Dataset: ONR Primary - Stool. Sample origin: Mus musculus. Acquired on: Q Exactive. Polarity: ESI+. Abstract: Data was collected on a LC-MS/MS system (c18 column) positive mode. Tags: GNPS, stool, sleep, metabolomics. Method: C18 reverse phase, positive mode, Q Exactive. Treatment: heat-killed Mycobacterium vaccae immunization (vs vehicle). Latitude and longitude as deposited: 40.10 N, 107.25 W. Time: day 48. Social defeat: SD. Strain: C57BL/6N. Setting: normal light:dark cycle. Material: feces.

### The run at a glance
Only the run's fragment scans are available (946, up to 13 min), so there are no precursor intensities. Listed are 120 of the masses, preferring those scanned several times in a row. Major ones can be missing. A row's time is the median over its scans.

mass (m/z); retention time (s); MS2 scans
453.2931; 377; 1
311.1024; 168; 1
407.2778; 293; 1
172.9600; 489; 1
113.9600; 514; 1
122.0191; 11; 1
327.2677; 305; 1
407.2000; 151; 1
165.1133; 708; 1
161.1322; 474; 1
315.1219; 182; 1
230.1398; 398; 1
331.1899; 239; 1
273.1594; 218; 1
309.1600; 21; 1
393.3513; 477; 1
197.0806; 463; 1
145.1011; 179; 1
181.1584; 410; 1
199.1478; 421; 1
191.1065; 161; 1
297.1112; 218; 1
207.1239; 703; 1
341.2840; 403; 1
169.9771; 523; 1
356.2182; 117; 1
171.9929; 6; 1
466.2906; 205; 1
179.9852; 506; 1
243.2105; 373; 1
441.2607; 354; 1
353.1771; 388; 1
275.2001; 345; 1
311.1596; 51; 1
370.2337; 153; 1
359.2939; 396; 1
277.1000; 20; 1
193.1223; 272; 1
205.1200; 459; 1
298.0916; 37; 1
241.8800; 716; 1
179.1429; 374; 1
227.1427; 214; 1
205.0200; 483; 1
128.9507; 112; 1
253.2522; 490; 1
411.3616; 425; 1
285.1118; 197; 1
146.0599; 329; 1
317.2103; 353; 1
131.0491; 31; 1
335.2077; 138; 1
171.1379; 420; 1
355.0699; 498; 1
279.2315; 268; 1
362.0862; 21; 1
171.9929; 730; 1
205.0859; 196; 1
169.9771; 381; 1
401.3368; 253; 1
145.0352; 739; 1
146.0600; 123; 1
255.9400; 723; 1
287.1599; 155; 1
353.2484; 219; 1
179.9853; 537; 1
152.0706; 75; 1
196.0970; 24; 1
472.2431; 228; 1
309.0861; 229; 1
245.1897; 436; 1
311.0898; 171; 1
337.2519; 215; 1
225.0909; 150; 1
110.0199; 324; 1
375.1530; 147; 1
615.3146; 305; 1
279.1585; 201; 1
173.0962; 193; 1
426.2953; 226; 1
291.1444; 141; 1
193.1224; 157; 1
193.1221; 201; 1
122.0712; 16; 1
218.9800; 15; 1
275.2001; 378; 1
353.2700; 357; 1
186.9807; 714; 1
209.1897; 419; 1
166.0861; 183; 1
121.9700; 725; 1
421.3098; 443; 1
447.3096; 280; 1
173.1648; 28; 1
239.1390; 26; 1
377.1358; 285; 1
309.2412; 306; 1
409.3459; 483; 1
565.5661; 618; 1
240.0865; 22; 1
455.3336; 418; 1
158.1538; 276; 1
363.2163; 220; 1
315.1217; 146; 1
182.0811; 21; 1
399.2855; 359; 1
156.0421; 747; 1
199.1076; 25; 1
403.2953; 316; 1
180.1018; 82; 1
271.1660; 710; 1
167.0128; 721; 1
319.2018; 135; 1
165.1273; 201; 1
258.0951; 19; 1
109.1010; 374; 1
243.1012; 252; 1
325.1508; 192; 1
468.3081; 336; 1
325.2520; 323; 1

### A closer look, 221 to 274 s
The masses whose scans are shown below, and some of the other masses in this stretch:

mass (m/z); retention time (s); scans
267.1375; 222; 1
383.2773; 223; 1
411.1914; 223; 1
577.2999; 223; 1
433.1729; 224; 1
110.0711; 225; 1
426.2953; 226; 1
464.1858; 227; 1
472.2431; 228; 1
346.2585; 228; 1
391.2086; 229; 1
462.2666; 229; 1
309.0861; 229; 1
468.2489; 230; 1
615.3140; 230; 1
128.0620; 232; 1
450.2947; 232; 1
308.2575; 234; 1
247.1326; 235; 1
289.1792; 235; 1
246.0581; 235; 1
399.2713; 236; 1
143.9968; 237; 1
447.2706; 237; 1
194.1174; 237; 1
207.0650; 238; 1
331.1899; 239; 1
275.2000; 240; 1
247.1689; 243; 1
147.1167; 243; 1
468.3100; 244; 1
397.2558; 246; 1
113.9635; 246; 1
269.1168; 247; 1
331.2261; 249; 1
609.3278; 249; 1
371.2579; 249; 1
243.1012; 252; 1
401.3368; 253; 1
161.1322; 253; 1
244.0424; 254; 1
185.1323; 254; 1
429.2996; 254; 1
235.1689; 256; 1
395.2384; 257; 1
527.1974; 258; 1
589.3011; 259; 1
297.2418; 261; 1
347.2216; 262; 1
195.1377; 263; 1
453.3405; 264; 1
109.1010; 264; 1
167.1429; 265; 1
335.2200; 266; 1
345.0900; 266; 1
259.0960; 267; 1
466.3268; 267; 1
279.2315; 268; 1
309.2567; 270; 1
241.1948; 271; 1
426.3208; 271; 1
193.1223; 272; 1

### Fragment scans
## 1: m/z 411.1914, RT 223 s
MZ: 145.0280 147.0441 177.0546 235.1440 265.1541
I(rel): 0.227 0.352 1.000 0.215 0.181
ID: Likely COc1cc(C=CC(=O)NCCCCNC(=O)C=Cc2ccc(O)cc2)ccc1O (C23H26N2O5, [M+H]+). Confidence 0.72. Likely class: Cinnamic acids and derivatives.
Possible structures for C23H26N2O5 [M+H]+ (probability):
- COc1cc(C=CC(=O)NCCCCNC(=O)C=Cc2ccc(O)cc2)ccc1O, p=0.72
- Coumaroyl feruloylputrescine, COc1cc(C=CC(=O)N(CCCCN)C(=O)C=Cc2ccc(O)cc2)ccc1O, p=0.04
- other, p=0.24
Fragment ions:
- m/z 145.0280 C9H5O2+
- m/z 147.0441 C9H7O2+ coumaroyl acylium
- m/z 177.0546 C10H9O3+ feruloyl acylium
- m/z 235.1440 C13H19N2O2+ (C10H8O3 lost)
- m/z 265.1541 C14H21N2O3+ (C9H6O2 lost)

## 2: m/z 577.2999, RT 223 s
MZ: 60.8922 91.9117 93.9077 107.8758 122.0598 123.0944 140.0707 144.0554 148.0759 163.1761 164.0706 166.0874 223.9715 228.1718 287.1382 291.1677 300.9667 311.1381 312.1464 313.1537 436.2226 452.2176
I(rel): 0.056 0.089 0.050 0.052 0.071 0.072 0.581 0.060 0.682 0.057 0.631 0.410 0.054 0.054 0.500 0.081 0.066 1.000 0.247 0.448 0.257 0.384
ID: Ion formula probably C32H41N4O6+. Confidence 0.58.
Fragment ions:
- m/z 122.0598 C7H8NO+
- m/z 140.0707 C7H10NO2+
- m/z 144.0554 C8H6N3+
- m/z 148.0759 C9H10NO+
- m/z 164.0706 C9H10NO2+
- m/z 287.1382 C16H19N2O3+
- m/z 311.1381 C18H19N2O3+
- m/z 312.1464 C18H20N2O3+•
- m/z 313.1537 C18H21N2O3+
- m/z 436.2226 C25H30N3O4+ (C7H11NO2 lost)
- m/z 452.2176 C25H30N3O5+ (C7H11NO lost)

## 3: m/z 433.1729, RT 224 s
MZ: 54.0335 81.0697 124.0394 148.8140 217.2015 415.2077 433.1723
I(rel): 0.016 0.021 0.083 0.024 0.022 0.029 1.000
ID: Elutes with scan 1, and together they fit one molecule, C23H26N2O5, as [M+H]+ there and [M+Na]+ here. So this ion is probably C23H26N2NaO5+.
Fragment ions:
- m/z 54.0335 C3H4N+
- m/z 81.0697 C6H9+
- m/z 124.0394 C6H6NO2+
- m/z 433.1723 C23H26N2NaO5+ precursor

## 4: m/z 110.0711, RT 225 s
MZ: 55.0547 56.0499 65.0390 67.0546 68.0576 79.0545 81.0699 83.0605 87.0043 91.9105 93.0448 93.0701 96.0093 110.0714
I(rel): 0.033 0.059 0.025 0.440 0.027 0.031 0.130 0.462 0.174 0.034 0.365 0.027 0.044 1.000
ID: Ion formula C5H8N3+; adduct and structure open. Confidence 1.00.
Fragment ions:
- m/z 55.0547 C4H7+ (CHN3 lost)
- m/z 56.0499 C3H6N+ (C2H2N2 lost)
- m/z 83.0605 C4H7N2+ (HCN lost)
- m/z 93.0448 C5H5N2+ (NH3 lost)
- m/z 110.0714 C5H8N3+ precursor

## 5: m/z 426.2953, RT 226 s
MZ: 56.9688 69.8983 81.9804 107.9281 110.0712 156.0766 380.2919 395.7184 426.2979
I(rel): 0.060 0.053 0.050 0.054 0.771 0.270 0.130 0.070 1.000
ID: C22H40N3O5+; most likely C22H39N3O5 as [M+H]+. No structure assigned. Confidence 0.85.
Possible structures for C22H39N3O5 [M+H]+ (probability):
- O=C(CCCCCCCCC(O)CCCCCCO)NC(Cc1cnc[nH]1)C(=O)O (in silico), p=0.11
- O=C(CC(O)CCCCCCCCCCCCCO)NC(Cc1c[nH]cn1)C(=O)O (in silico), p=0.06
- other, p=0.83
Fragment ions:
- m/z 110.0712 C5H8N3+
- m/z 156.0766 C6H10N3O2+
- m/z 380.2919 C21H38N3O3+ (CH2O2 lost)
- m/z 426.2979 C22H40N3O5+ precursor

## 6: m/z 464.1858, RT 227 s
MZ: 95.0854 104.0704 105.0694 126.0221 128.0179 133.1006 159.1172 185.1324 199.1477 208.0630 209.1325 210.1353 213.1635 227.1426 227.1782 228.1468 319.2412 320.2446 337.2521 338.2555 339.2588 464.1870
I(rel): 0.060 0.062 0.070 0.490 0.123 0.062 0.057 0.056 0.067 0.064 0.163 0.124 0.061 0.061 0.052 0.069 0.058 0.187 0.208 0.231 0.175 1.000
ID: By mass alone: 159.1172 C12H15+, 133.1006 C10H13+, 105.0694 C8H9+, 104.0704 C4H10NO2+, 95.0854 C7H11+. No confident formula. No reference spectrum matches.

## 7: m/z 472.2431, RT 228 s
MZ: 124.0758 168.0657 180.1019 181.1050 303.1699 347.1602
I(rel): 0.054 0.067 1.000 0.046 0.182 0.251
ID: Tentative formulas, best first: C25H34N3O6+, score 0.51. If right, neutral C25H33N3O6, [M+H]+. If C25H34N3O6+: peaks explained: 347.1602 C18H23N2O5+, 303.1699 C17H23N2O3+, 180.1019 C10H14NO2+, 168.0657 C8H10NO3+, 124.0758 C7H10NO+. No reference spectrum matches.

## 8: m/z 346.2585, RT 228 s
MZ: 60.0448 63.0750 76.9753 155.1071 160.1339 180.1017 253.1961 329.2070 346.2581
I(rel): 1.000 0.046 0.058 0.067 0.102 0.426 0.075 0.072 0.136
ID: Tentative formulas, best first: C18H36NO5+, score 0.67. If C18H36NO5+: peaks explained: 180.1017 C10H14NO2+, 160.1339 C8H18NO2+, 155.1071 C9H15O2+, 60.0448 C2H6NO+. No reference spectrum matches.

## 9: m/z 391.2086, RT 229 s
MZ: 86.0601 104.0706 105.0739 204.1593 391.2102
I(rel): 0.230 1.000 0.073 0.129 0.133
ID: Ion formula probably C20H32NaO6+. This scan alone may not settle the call. Much of the strong signal is not assigned to this ion.

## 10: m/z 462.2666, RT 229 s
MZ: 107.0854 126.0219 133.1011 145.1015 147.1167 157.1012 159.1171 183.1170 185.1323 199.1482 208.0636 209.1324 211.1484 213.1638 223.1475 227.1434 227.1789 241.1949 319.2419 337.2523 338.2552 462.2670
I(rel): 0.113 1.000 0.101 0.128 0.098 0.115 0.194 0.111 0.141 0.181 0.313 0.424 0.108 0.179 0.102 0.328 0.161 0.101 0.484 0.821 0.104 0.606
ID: Ion formula probably C26H40NO4S+. Confidence 0.64.
Fragment ions:
- m/z 107.0854 C8H11+
- m/z 126.0219 C2H8NO3S+
- m/z 133.1011 C10H13+
- m/z 145.1015 C11H13+
- m/z 147.1167 C11H15+
- m/z 157.1012 C12H13+
- m/z 159.1171 C12H15+
- m/z 183.1170 C14H15+
- m/z 185.1323 C14H17+
- m/z 199.1482 C15H19+
- m/z 208.0636 C7H14NO4S+
- m/z 209.1324 C16H17+
- m/z 211.1484 C16H19+
- m/z 213.1638 C16H21+
- m/z 223.1475 C17H19+
- m/z 227.1434 C16H19O+
- m/z 227.1789 C17H23+
- m/z 241.1949 C18H25+
- m/z 319.2419 C24H31+
- m/z 337.2523 C24H33O+ (C2H7NO3S lost)
- m/z 462.2670 C26H40NO4S+ precursor

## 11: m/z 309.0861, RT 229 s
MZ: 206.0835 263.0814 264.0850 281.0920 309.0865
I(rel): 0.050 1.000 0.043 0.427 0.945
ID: Likely Flazin, O=C(O)c1cc2c([nH]c3ccccc32)c(-c2ccc(CO)o2)n1 (C17H12N2O4, [M+H]+). Confidence 0.76.
Possible structures for C17H12N2O4 [M+H]+ (probability):
- Flazin, O=C(O)c1cc2c([nH]c3ccccc32)c(-c2ccc(CO)o2)n1, p=0.76
- other, p=0.24
Fragment ions:
- m/z 263.0814 C16H11N2O2+ (CH2O2 lost)
- m/z 281.0920 C16H13N2O3+ (CO lost)
- m/z 309.0865 C17H13N2O4+ precursor

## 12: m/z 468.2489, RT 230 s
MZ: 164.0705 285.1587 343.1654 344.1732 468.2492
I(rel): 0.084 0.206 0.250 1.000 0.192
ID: Tentative formulas, best first: C26H34N3O5+, score 0.79. If right, neutral C26H33N3O5, [M+H]+. If C26H34N3O5+: assigned product ions: 343.1654 C19H23N2O4+, 285.1587 C17H21N2O2+, 164.0705 C9H10NO2+. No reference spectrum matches.

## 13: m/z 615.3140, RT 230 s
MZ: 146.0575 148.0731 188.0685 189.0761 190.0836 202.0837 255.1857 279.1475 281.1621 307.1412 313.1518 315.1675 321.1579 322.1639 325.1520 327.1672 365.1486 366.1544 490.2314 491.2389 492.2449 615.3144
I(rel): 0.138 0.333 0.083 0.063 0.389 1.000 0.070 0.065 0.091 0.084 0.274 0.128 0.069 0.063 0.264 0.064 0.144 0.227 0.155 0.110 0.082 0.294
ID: Tentatively Urobilinogen, CCC1=C(C)C(Cc2[nH]c(Cc3[nH]c(CC4NC(=O)C(C)=C4CC)c(C)c3CCC(=O)O)c(CCC(=O)O)c2C)NC1=O (C33H44N4O6, [M+Na]+). Confidence 0.64. Likely class: Tetrapyrroles and derivatives.
Possible structures for C33H44N4O6 [M+Na]+ (probability):
- Urobilinogen, CCC1=C(C)C(Cc2[nH]c(Cc3[nH]c(CC4NC(=O)C(C)=C4CC)c(C)c3CCC(=O)O)c(CCC(=O)O)c2C)NC1=O, p=0.64
- CCC1=C(C)C(Cc2[nH]c(Cc3[nH]c(CC4NC(=O)C(CC)=C4C)c(C)c3CCC(=O)O)c(CCC(=O)O)c2C)NC1=O, p=0.04
- other, p=0.32
Fragment ions:
- m/z 146.0575 C7H9NNaO+
- m/z 148.0731 C7H11NNaO+
- m/z 188.0685 C9H11NNaO2+
- m/z 189.0761 C8H13O5+
- m/z 190.0836 C9H13NNaO2+
- m/z 202.0837 C10H13NNaO2+
- m/z 255.1857 C17H23N2+
- m/z 279.1475 C16H20N2NaO+
- m/z 281.1621 C16H22N2NaO+
- m/z 321.1579 C18H22N2NaO2+
- m/z 322.1639 C17H24NO5+
- m/z 325.1520 C17H22N2NaO3+
- m/z 490.2314 C26H33N3NaO5+ (C7H11NO lost)
- m/z 615.3144 C33H44N4NaO6+ precursor

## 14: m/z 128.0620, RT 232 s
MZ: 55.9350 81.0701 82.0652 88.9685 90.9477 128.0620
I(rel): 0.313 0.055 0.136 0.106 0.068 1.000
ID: Reads as inorganic or metal-containing ion. This scan alone may not settle the call. Confidence 0.74.

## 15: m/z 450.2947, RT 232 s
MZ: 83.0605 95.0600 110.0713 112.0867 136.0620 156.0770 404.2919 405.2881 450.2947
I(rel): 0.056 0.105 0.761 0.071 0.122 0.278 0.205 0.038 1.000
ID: C24H40N3O5+; most likely C24H39N3O5 as [M+H]+. No structure assigned. Confidence 0.76. Likely class: Carboxylic acids and derivatives.
Fragment ions:
- m/z 83.0605 C4H7N2+
- m/z 95.0600 C5H7N2+
- m/z 110.0713 C5H8N3+
- m/z 112.0867 C5H10N3+
- m/z 156.0770 C6H10N3O2+
- m/z 404.2919 C23H38N3O3+ (CH2O2 lost)
- m/z 450.2947 C24H40N3O5+ precursor

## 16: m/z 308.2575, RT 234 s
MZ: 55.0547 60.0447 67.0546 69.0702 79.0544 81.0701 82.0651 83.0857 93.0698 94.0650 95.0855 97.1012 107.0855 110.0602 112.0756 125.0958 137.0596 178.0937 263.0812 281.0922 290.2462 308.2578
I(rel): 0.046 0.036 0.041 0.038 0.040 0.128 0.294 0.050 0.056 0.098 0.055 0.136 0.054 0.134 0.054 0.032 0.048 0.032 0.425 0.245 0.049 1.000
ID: Ion formula probably C19H34NO2+. This scan alone may not settle the call. Confidence 0.89.
Possible structures for C19H33NO2 [M+H]+ (probability):
- CCC=C(C)C(O)CC(C)C=C1CN2CCCC2C(C)(O)C1, p=0.13
- 3-methyl-4-tridecyl-1H-pyrrole-2-carboxylic acid, CCCCCCCCCCCCCc1c[nH]c(C(=O)O)c1C, p=0.07
- COC(C(C)C(C)C(O)C1=CCC(C)C=C1)C1CCCN1C, p=0.06
- other, p=0.74
Fragment ions:
- m/z 55.0547 C4H7+
- m/z 60.0447 C2H6NO+
- m/z 67.0546 C5H7+
- m/z 69.0702 C5H9+
- m/z 79.0544 C6H7+
- m/z 81.0701 C6H9+
- m/z 82.0651 C5H8N+
- m/z 83.0857 C6H11+
- m/z 93.0698 C7H9+
- m/z 94.0650 C6H8N+
- m/z 95.0855 C7H11+
- m/z 97.1012 C7H13+
- m/z 107.0855 C8H11+
- m/z 110.0602 C6H8NO+ (C13H26O lost)
- m/z 112.0756 C6H10NO+ (C13H24O lost)
- m/z 125.0958 C8H13O+ (C11H21NO lost)
- m/z 137.0596 C8H9O2+ (C11H25N lost)
- m/z 308.2578 C19H34NO2+ precursor

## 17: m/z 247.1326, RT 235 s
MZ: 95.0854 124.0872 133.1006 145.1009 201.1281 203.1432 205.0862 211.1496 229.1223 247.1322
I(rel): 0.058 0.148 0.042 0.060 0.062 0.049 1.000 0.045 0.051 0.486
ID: Ion formula C15H19O3+; adduct and structure open. This scan alone may not settle the call. Confidence 0.97.
Fragment ions:
- m/z 95.0854 C7H11+ (C8H8O3 lost)
- m/z 133.1006 C10H13+ (C5H6O3 lost)
- m/z 145.1009 C11H13+ (C4H6O3 lost)
- m/z 201.1281 C14H17O+ (CH2O2 lost)
- m/z 203.1432 C14H19O+ (CO2 lost)
- m/z 205.0862 C12H13O3+ (C3H6 lost)
- m/z 229.1223 C15H17O2+ (H2O lost)
- m/z 247.1322 C15H19O3+ precursor

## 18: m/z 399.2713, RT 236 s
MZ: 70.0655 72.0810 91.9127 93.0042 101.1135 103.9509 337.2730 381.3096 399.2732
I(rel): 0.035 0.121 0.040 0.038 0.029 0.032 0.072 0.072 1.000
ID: By mass alone: 72.0810 C4H10N+, 70.0655 C4H8N+. Commonly read as 70.0655 (proline immonium), though other structures fit. No confident formula. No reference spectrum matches.

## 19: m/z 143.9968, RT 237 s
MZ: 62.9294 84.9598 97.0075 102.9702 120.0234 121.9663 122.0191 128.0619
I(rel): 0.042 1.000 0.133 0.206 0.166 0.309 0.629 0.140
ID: Reads as inorganic or metal-containing ion. This scan alone may not settle the call. Confidence 0.78.

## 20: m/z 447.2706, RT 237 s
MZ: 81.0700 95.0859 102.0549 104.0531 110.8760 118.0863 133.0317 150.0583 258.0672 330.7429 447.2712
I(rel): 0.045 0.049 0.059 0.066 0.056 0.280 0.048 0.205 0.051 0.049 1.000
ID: By mass alone: 118.0863 C5H12NO2+, 102.0549 C4H8NO2+, 95.0859 C7H11+, 81.0700 C6H9+. Tentative formulas, best first: C22H43N2O3S2+, score 0.09. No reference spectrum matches.

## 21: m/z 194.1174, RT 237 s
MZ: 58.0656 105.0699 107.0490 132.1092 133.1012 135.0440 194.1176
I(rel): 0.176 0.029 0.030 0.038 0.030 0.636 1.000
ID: Tentatively (4-carboxyphenyl)methyl-trimethylazanium, C[N+](C)(C)Cc1ccc(C(=O)O)cc1 (C11H16NO2, [M]+). Confidence 0.57.
Possible structures for C11H16NO2 [M]+ (probability):
- (4-carboxyphenyl)methyl-trimethylazanium, C[N+](C)(C)Cc1ccc(C(=O)O)cc1, p=0.57
- (3-carboxyphenyl)methyl-trimethylazanium, C[N+](C)(C)Cc1cccc(C(=O)O)c1, p=0.06
- other, p=0.37
Fragment ions:
- m/z 58.0656 C3H8N+ (C8H8O2 lost)
- m/z 105.0699 C8H9+ (C3H7NO2 lost)
- m/z 107.0490 C7H7O+ (C4H9NO lost)
- m/z 133.1012 C10H13+ (CH3NO2 lost)
- m/z 135.0440 C8H7O2+ (C3H9N lost)
- m/z 194.1176 C11H16NO2+ precursor

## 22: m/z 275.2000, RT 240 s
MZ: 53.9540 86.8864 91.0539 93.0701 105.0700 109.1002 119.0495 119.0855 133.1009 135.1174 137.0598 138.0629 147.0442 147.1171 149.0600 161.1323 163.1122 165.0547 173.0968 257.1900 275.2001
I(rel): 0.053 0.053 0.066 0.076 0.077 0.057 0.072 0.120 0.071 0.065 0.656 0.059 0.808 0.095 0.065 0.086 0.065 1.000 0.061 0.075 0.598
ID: Ion formula C18H27O2+; adduct and structure open. Confidence 0.99.
Fragment ions:
- m/z 91.0539 C7H7+ (C11H20O2 lost)
- m/z 93.0701 C7H9+ (C11H18O2 lost)
- m/z 105.0700 C8H9+ (C10H18O2 lost)
- m/z 109.1002 C8H13+ (C10H14O2 lost)
- m/z 119.0495 C8H7O+ (C10H20O lost)
- m/z 119.0855 C9H11+ (C9H16O2 lost)
- m/z 133.1009 C10H13+ (C8H14O2 lost)
- m/z 135.1174 C10H15+ (C8H12O2 lost)
- m/z 137.0598 C8H9O2+ (C10H18 lost)
- m/z 147.0442 C9H7O2+ (C9H20 lost)
- m/z 147.1171 C11H15+ (C7H12O2 lost)
- m/z 149.0600 C9H9O2+ (C9H18 lost)
- m/z 161.1323 C12H17+ (C6H10O2 lost)
- m/z 163.1122 C11H15O+ (C7H12O lost)
- m/z 173.0968 C12H13O+ (C6H14O lost)
- m/z 257.1900 C18H25O+ (H2O lost)
- m/z 275.2001 C18H27O2+ precursor

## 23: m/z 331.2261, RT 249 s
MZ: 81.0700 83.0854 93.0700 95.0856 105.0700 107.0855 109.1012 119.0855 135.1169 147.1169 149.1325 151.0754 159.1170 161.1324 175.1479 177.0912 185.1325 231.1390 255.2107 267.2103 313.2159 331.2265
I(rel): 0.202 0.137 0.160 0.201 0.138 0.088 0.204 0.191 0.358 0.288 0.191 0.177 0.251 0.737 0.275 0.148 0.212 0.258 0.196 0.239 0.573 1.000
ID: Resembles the [M+H-H2O]+ spectrum of a known compound (CC(CC(=O)O)C1CCC2C3CC(O)C4CC(O)CCC4(C)C3CCC12C, m/z 361.2737); the precursor differs by -C2H6. That gives C21H31O3+. Treat the relationship as a lead only.
Fragment ions:
- m/z 95.0856 C7H11+
- m/z 105.0700 C8H9+
- m/z 107.0855 C8H11+
- m/z 109.1012 C8H13+
- m/z 119.0855 C9H11+
- m/z 135.1169 C10H15+ (C11H16O3 lost)
- m/z 147.1169 C11H15+ (C10H16O3 lost)
- m/z 149.1325 C11H17+ (C10H14O3 lost)
- m/z 151.0754 C9H11O2+ (C12H20O lost)
- m/z 159.1170 C12H15+ (C9H16O3 lost)
- m/z 161.1324 C12H17+ (C9H14O3 lost)
- m/z 175.1479 C13H19+ (C8H12O3 lost)
- m/z 177.0912 C11H13O2+ (C10H18O lost)
- m/z 185.1325 C14H17+ (C7H14O3 lost)
- m/z 231.1390 C15H19O2+ (C6H12O lost)
- m/z 313.2159 C21H29O2+ (H2O lost)
- m/z 331.2265 C21H31O3+ precursor

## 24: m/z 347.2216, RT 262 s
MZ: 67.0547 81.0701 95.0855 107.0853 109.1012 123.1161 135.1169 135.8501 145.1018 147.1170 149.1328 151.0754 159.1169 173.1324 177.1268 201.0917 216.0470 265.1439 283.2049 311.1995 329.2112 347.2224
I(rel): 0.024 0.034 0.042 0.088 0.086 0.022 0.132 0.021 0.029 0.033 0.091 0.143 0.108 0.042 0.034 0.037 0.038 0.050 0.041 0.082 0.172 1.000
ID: Ion formula C21H31O4+; adduct and structure open. Confidence 1.00.
Fragment ions:
- m/z 67.0547 C5H7+
- m/z 81.0701 C6H9+
- m/z 95.0855 C7H11+
- m/z 107.0853 C8H11+
- m/z 109.1012 C8H13+
- m/z 123.1161 C9H15+
- m/z 135.1169 C10H15+
- m/z 145.1018 C11H13+
- m/z 147.1170 C11H15+
- m/z 149.1328 C11H17+ (C10H14O4 lost)
- m/z 151.0754 C9H11O2+ (C12H20O2 lost)
- m/z 159.1169 C12H15+ (C9H16O4 lost)
- m/z 173.1324 C13H17+ (C8H14O4 lost)
- m/z 177.1268 C12H17O+ (C9H14O3 lost)
- m/z 201.0917 C13H13O2+ (C8H18O2 lost)
- m/z 265.1439 C15H21O4+ (C6H10 lost)
- m/z 283.2049 C20H27O+ (CH2O2 + H2O lost)
- m/z 311.1995 C21H27O2+ (2 H2O lost)
- m/z 329.2112 C21H29O3+ (H2O lost)
- m/z 347.2224 C21H31O4+ precursor

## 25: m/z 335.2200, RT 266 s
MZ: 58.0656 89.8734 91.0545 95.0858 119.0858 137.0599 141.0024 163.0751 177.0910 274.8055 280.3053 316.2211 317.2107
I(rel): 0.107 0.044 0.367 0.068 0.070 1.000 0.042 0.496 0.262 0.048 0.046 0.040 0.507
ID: Ion formula C20H31O4+; adduct and structure open. Confidence 0.96.
Fragment ions:
- m/z 91.0545 C7H7+
- m/z 95.0858 C7H11+
- m/z 119.0858 C9H11+
- m/z 137.0599 C8H9O2+ (C12H22O2 lost)
- m/z 163.0751 C10H11O2+ (C10H20O2 lost)
- m/z 177.0910 C11H13O2+ (C9H18O2 lost)
- m/z 317.2107 C20H29O3+ (H2O lost)

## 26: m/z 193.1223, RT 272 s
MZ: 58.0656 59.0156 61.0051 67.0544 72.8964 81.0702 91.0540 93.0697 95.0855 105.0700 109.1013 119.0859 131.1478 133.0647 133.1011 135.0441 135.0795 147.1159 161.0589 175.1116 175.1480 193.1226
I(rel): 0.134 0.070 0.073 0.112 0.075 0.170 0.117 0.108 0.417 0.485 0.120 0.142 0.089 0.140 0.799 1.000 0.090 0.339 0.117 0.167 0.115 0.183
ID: Tentatively Jasmonic acid, CCC=CCC1C(=O)CCC1CC(=O)O or a related isomer (C12H18O3, [M+H-H2O]+). Confidence 0.62.
Possible structures for C12H18O3 [M+H-H2O]+ (probability):
- Jasmonic acid, CCC=CCC1C(=O)CCC1CC(=O)O, p=0.13
- other, p=0.87
Fragment ions:
- m/z 67.0544 C5H7+ (C7H10O2 lost)
- m/z 81.0702 C6H9+ (C6H8O2 lost)
- m/z 91.0540 C7H7+ (C5H10O2 lost)
- m/z 93.0697 C7H9+ (C5H8O2 lost)
- m/z 95.0855 C7H11+ (C5H6O2 lost)
- m/z 105.0700 C8H9+ (C4H8O2 lost)
- m/z 109.1013 C8H13+ (C4H4O2 lost)
- m/z 119.0859 C9H11+ (C3H6O2 lost)
- m/z 133.0647 C9H9O+ (C3H8O lost)
- m/z 133.1011 C10H13+ (C2H4O2 lost)
- m/z 135.0441 C8H7O2+ (C4H10 lost)
- m/z 135.0795 C9H11O+ (C3H6O lost)
- m/z 147.1159 C11H15+ (CH2O2 lost)
- m/z 175.1116 C12H15O+ (H2O lost)
- m/z 193.1226 C12H17O2+ precursor

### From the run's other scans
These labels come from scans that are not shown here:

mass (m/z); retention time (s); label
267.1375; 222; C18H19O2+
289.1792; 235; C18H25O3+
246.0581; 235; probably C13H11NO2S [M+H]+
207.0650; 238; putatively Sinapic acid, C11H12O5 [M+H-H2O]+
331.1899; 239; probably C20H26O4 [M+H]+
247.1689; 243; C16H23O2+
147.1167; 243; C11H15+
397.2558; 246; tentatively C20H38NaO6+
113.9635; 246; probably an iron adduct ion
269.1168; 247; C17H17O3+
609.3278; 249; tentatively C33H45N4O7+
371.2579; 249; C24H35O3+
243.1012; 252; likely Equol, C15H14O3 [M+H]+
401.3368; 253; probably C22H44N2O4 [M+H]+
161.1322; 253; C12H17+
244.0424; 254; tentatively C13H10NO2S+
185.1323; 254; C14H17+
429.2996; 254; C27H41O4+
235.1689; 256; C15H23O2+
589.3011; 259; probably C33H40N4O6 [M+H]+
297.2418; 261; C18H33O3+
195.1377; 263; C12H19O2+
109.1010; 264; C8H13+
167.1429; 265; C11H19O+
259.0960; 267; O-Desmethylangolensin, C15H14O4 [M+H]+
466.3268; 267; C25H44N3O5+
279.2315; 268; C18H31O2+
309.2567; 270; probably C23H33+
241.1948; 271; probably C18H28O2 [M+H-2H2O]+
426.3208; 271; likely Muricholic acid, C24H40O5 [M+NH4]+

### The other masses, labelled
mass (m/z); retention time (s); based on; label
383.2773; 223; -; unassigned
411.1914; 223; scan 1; likely COc1cc(C=CC(=O)NCCCCNC(=O)C=Cc2ccc(O)cc2)ccc1O, C23H26N2O5 [M+H]+
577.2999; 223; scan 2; tentatively C32H41N4O6+
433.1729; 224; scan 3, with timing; probably [M+Na]+ of the molecule that gives 411.1914 (C23H26N2O5)
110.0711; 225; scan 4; C5H8N3+
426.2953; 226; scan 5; probably C22H39N3O5 [M+H]+
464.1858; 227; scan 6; unassigned
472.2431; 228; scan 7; unassigned
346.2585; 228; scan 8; unassigned
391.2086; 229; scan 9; tentatively C20H32NaO6+ (the spectrum may be mixed)
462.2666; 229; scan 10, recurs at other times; tentatively C26H40NO4S+ (perhaps background, or a peak's tail)
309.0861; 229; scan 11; likely Flazin, C17H12N2O4 [M+H]+
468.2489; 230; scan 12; unassigned
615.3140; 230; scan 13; tentatively Urobilinogen, C33H44N4O6 [M+Na]+
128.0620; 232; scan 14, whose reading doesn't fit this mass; unassigned
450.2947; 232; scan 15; probably C24H39N3O5 [M+H]+
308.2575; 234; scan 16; tentatively C19H34NO2+
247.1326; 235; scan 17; probably C15H19O3+
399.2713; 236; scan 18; unassigned
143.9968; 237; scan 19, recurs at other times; probably an inorganic or metal-containing ion (perhaps background, or a peak's tail)
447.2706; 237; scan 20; unassigned
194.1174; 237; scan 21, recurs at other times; tentatively (4-carboxyphenyl)methyl-trimethylazanium, C11H16NO2 [M]+, usually a lab contaminant (perhaps background, or a peak's tail)
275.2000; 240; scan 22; C18H27O2+
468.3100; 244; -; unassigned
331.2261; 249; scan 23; C21H31O3+
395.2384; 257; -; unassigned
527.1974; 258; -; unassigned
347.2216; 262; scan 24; C21H31O4+
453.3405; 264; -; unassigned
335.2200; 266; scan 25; C20H31O4+
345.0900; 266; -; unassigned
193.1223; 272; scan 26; tentatively Jasmonic acid or an isomer, C12H18O3 [M+H-H2O]+

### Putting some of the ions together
- At 223 s, 2 masses probably come from one molecule, likely COc1cc(C=CC(=O)NCCCCNC(=O)C=Cc2ccc(O)cc2)ccc1O (C23H26N2O5): 411.1914 [M+H]+ and 433.1729 [M+Na]+.